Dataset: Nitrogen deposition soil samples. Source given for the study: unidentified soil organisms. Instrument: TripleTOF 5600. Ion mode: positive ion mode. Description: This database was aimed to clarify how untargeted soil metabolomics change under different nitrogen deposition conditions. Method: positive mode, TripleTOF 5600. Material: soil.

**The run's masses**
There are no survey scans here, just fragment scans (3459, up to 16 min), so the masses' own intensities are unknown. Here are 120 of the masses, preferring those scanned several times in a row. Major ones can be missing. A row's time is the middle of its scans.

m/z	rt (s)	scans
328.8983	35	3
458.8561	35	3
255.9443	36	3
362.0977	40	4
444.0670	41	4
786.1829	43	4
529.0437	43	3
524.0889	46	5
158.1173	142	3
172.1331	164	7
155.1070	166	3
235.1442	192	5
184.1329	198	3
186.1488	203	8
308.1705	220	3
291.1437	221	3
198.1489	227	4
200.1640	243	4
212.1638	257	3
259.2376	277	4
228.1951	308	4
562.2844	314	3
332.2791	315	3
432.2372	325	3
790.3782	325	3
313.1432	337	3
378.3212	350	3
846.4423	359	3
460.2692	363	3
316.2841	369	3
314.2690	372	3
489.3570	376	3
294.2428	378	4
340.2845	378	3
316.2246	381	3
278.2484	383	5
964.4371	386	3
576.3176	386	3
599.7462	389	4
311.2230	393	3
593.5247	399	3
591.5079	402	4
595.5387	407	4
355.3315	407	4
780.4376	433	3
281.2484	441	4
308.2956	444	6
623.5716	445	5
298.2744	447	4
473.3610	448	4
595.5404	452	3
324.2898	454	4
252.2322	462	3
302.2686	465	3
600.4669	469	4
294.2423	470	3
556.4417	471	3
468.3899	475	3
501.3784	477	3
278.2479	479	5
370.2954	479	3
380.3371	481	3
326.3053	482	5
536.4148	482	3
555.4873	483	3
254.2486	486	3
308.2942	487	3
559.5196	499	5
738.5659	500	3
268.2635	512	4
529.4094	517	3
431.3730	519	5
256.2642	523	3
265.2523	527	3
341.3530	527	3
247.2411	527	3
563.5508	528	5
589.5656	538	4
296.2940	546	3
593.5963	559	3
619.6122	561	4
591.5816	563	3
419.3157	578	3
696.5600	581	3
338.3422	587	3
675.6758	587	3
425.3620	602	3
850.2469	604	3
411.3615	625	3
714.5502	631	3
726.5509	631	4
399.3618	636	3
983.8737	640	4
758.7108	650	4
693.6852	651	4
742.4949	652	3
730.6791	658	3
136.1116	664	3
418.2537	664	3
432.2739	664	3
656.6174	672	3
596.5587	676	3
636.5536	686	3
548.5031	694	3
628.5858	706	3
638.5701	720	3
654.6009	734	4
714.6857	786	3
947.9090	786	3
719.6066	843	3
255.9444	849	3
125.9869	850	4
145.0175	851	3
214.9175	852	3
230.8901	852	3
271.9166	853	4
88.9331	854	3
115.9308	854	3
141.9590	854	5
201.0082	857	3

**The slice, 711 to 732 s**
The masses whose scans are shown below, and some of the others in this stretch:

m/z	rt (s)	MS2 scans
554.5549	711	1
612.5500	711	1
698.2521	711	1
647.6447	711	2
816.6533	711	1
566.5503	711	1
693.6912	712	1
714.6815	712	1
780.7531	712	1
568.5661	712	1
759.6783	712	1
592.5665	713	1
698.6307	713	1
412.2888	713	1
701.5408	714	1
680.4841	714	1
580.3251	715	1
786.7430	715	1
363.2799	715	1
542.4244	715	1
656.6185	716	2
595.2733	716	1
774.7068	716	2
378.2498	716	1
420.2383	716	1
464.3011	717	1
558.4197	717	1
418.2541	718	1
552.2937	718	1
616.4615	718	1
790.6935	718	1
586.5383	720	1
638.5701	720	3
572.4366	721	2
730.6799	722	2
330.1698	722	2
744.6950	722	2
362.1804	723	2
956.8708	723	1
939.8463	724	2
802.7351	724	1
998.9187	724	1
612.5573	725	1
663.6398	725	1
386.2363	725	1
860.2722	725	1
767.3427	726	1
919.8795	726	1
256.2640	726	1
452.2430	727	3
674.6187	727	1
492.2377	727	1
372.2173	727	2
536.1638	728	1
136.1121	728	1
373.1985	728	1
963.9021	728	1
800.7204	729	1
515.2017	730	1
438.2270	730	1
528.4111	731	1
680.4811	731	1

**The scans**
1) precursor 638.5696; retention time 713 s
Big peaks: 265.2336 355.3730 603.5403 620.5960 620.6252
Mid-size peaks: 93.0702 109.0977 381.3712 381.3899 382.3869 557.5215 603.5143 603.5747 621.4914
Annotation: Tentative composition C39H76NO5+. Much of the strong signal is not assigned to this ion.

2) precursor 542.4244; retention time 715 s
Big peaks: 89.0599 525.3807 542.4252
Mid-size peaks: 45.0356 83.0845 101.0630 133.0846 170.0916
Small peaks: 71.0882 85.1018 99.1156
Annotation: Low-mass fragments fit 89.0599 C4H9O2+, 85.1018 C6H13+, 83.0845 C6H11+. Often a marker: 89.0599 (polyethylene glycol unit); isomers are possible.

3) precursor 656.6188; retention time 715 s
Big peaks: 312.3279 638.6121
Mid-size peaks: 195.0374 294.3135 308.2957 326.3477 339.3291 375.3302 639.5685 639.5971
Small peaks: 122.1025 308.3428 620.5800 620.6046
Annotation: C40H82NO5+; most likely C40H81NO5 as [M+H]+. No structure assigned.
Fragment ions: 308.2957 = C20H38NO+ | 312.3279 = C20H42NO+ | 339.3291 = C22H43O2+ | 638.6121 = C40H80NO4+ (loss of H2O) | 639.5971 = C40H79O5+ (loss of NH3)

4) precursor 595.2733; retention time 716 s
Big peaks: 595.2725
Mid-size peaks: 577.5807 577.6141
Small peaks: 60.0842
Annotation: Tentative composition C28H44NaO12+. Another ion of the same compound would help confirm this.

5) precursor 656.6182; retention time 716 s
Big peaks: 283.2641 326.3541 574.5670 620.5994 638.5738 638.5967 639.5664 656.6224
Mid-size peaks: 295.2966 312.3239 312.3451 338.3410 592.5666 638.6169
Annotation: Tentative composition C40H82NO5+.

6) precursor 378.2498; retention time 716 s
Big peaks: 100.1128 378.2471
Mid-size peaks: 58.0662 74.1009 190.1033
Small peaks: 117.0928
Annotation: Low-mass fragments fit 100.1128 C6H14N+, 58.0662 C3H8N+.

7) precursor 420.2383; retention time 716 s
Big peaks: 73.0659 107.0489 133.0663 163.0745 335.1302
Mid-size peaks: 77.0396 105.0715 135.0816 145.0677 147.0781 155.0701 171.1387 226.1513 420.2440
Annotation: Low-mass fragments fit 135.0816 C9H11O+, 77.0396 C6H5+, 73.0659 C4H9O+.

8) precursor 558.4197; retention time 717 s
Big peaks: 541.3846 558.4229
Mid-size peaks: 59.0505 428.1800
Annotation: Tentative composition C27H60NO10+. This spectrum alone may not be enough to confirm it.

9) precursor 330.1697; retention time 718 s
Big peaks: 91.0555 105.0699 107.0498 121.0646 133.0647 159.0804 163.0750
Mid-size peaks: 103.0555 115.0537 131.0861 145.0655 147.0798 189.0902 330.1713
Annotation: C19H20O4, [M+NH4]+: 2,2`-{Methylenebis[(4,1-phenylene)oxymethylene]}bis(oxirane) or an isomer (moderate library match). c1(Cc2ccc(OCC3CO3)cc2)ccc(OCC2CO2)cc1.
Fragment ions: 91.0555 = C7H7+ | 103.0555 = C8H7+ | 107.0498 = C7H7O+ | 115.0537 = C9H7+ | 121.0646 = C8H9O+ | 133.0647 = C9H9O+ (loss of C10H15NO3) | 145.0655 = C10H9O+ (loss of C9H15NO3) | 147.0798 = C10H11O+ (loss of C9H13NO3) | 159.0804 = C11H11O+ (loss of C8H13NO3) | 163.0750 = C10H11O2+ (loss of C9H13NO2) | 189.0902 = C12H13O2+ (loss of C7H11NO2) | 330.1713 = C19H24NO4+ precursor

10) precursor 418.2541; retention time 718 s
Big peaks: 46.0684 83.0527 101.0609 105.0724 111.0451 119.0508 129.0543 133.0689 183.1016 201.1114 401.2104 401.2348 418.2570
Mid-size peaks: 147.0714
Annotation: Low-mass fragments fit 111.0451 C6H7O2+, 101.0609 C5H9O2+.

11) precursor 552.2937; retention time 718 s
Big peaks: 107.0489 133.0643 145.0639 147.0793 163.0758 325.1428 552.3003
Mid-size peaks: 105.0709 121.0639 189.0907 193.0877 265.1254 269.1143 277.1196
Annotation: Tentative composition C32H42NO7+.
Fragment ions: 105.0709 = C8H9+ | 107.0489 = C7H7O+ | 121.0639 = C8H9O+ | 133.0643 = C9H9O+ | 163.0758 = C10H11O2+ | 189.0907 = C12H13O2+ | 193.0877 = C11H13O3+ | 325.1428 = C20H21O4+ | 552.3003 = C32H42NO7+ precursor

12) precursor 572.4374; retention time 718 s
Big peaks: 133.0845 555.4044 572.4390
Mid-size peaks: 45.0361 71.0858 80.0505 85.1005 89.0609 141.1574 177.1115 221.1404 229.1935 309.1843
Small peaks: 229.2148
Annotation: Low-mass fragments fit 89.0609 C4H9O2+, 85.1005 C6H13+, 80.0505 C5H6N+, 71.0858 C5H11+.

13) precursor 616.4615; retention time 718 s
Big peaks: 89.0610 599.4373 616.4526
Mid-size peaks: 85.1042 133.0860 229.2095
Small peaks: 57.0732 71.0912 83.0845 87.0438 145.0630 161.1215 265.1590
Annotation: Neutral losses: NH3 to 599.4373. Low-mass fragments fit 89.0610 C4H9O2+, 87.0438 C4H7O2+, 83.0845 C6H11+. Often a marker: 89.0610 (polyethylene glycol unit); isomers are possible. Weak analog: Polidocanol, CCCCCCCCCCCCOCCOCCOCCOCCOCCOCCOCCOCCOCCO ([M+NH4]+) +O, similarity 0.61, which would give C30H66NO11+.

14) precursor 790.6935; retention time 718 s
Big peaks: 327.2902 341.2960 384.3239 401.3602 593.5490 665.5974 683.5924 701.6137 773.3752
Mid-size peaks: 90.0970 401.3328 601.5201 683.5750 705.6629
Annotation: Tentative composition C49H92NO6+.
Fragment ions: 327.2902 = C20H39O3+ | 401.3328 = C26H43NO2+• | 593.5490 = C38H73O4+ (loss of C11H19NO2) | 601.5201 = C39H69O4+ (loss of C10H23NO2) | 701.6137 = C45H81O5+ (loss of C4H11NO)

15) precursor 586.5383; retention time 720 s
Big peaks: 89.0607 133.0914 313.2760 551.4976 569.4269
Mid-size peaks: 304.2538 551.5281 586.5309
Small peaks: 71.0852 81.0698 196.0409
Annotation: The ion is C35H72NO5+.

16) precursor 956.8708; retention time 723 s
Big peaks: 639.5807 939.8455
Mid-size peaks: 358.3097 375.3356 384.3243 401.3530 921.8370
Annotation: Neutral losses: NH3 to 939.8455, H2O + NH3 to 921.8370.

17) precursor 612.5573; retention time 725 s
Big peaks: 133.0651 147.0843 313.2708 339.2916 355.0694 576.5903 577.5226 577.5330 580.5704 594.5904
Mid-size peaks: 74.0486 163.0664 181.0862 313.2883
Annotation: The ion is C37H74NO5+.

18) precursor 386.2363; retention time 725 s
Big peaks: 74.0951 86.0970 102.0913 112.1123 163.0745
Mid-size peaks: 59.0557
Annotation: Tentative formulas, best first: C20H36NO4S+ 0.60. If right, neutral C20H35NO4S, [M+H]+. Under C20H36NO4S+: peaks explained: 163.0745 C10H11O2+, 112.1123 C7H14N+, 102.0913 C5H12NO+, 86.0970 C5H12N+.

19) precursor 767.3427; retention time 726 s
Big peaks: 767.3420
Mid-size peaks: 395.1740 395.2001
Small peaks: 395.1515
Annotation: Tentative composition C36H56NaO16+.
Fragment ions: 395.1740 = C20H27O8+ | 767.3420 = C36H56NaO16+ precursor

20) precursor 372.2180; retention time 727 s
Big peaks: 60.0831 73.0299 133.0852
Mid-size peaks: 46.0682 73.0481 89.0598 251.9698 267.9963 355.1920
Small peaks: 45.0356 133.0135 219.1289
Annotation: Tentative composition C22H30NO4+. Another ion of the same compound would help confirm this.

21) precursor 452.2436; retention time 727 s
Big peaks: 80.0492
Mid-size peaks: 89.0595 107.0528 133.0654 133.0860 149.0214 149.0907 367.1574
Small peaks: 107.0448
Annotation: Low-mass fragments fit 89.0595 C4H9O2+, 80.0492 C5H6N+.

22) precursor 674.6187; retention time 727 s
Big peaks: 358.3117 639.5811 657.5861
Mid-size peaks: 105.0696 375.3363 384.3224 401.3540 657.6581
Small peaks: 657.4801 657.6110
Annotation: Neutral losses: H2O + NH3 to 639.5811. Tentative formulas, best first: C42H80N3O3+ 0.12; C40H85NO4P+ 0.08.

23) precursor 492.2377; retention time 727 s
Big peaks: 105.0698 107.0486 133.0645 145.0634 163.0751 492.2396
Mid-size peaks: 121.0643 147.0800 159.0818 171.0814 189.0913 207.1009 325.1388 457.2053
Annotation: C29H34NO6+; most likely C29H30O6 as [M+NH4]+. No structure assigned.
Possible structures for C29H30O6 [M+NH4]+ (probability): 9% c1ccc(OCC2CO2)c(Cc2cccc(Cc3ccccc3OCC3CO3)c2OCC2CO2)c1 | 6% CC(c1ccc(OCC2CO2)cc1)(c1ccc(OCC2CO2)cc1)c1ccc(OCC2CO2)cc1 | 4% c1cc(OCC2CO2)ccc1Cc1ccc(Cc2ccc(OCC3CO3)cc2)c(OCC2CO2)c1 | 81% other
Fragment ions: 105.0698 = C8H9+ | 107.0486 = C7H7O+ | 121.0643 = C8H9O+ | 133.0645 = C9H9O+ | 147.0800 = C10H11O+ | 159.0818 = C11H11O+ | 163.0751 = C10H11O2+ | 171.0814 = C12H11O+ | 189.0913 = C12H13O2+ | 207.1009 = C12H15O3+ | 457.2053 = C29H29O5+ (loss of H2O + NH3) | 492.2396 = C29H34NO6+ precursor

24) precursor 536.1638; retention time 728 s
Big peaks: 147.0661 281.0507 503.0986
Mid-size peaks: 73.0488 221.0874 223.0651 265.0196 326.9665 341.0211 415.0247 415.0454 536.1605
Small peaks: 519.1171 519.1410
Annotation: Reads as siloxane background ion.

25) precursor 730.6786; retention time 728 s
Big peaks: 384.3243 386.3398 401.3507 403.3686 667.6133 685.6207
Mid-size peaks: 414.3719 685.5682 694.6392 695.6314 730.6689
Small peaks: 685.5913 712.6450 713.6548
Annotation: Neutral losses: C2H7N to 685.6207. Tentative formulas, best first: C46H88N3O3+ 0.22.

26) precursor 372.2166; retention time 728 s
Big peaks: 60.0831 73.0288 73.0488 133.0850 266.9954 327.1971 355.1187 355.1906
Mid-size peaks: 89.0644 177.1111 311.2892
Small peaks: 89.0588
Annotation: The ion is C22H30NO4+. Another ion of the same compound would help confirm this.

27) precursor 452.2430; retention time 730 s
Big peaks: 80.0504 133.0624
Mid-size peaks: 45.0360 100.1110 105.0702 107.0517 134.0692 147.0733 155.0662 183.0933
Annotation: Low-mass fragments fit 105.0702 C8H9+, 80.0504 C5H6N+.

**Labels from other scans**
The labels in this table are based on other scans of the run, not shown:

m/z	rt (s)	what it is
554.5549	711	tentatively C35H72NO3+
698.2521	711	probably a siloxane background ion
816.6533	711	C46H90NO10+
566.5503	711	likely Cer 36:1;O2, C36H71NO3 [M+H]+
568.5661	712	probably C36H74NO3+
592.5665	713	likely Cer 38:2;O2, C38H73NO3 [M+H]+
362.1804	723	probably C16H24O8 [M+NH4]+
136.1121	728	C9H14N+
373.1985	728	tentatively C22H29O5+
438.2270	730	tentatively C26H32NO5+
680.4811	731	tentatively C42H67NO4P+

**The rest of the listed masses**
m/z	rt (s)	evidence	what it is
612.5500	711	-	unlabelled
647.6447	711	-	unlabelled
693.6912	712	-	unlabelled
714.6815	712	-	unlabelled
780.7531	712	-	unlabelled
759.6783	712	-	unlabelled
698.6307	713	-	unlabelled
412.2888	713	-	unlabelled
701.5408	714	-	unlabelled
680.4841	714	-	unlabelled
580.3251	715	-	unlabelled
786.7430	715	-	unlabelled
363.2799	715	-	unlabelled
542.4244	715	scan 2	unlabelled
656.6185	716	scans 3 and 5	probably C40H81NO5 [M+H]+
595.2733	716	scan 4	tentatively C28H44NaO12+
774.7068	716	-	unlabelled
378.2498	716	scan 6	unlabelled
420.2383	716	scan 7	unlabelled
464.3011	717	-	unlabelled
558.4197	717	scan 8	tentatively C27H60NO10+
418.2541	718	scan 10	unlabelled
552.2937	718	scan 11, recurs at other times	tentatively C32H42NO7+ (perhaps background, or a peak's tail)
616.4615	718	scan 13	unlabelled
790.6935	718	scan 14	tentatively C49H92NO6+
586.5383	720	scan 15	probably C35H72NO5+
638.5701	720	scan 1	tentatively C39H76NO5+ (the spectrum may be mixed)
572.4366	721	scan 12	unlabelled
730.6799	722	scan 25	unlabelled
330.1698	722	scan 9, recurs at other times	tentatively 2,2`-{Methylenebis[(4,1-phenylene)oxymethylene]}bis(oxirane) or an isomer, C19H20O4 [M+NH4]+, usually a lab contaminant (perhaps background, or a peak's tail)
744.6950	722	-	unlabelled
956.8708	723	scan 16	unlabelled
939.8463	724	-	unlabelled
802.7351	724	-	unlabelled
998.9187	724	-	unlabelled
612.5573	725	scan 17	probably C37H74NO5+
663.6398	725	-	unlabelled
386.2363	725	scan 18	unlabelled
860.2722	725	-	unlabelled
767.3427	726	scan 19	tentatively C36H56NaO16+
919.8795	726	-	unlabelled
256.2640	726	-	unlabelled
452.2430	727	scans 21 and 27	unlabelled
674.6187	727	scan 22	unlabelled
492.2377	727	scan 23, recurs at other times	probably C29H30O6 [M+NH4]+ (perhaps background, or a peak's tail)
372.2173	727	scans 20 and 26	tentatively C22H30NO4+
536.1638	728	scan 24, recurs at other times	probably a siloxane background ion (perhaps background, or a peak's tail)
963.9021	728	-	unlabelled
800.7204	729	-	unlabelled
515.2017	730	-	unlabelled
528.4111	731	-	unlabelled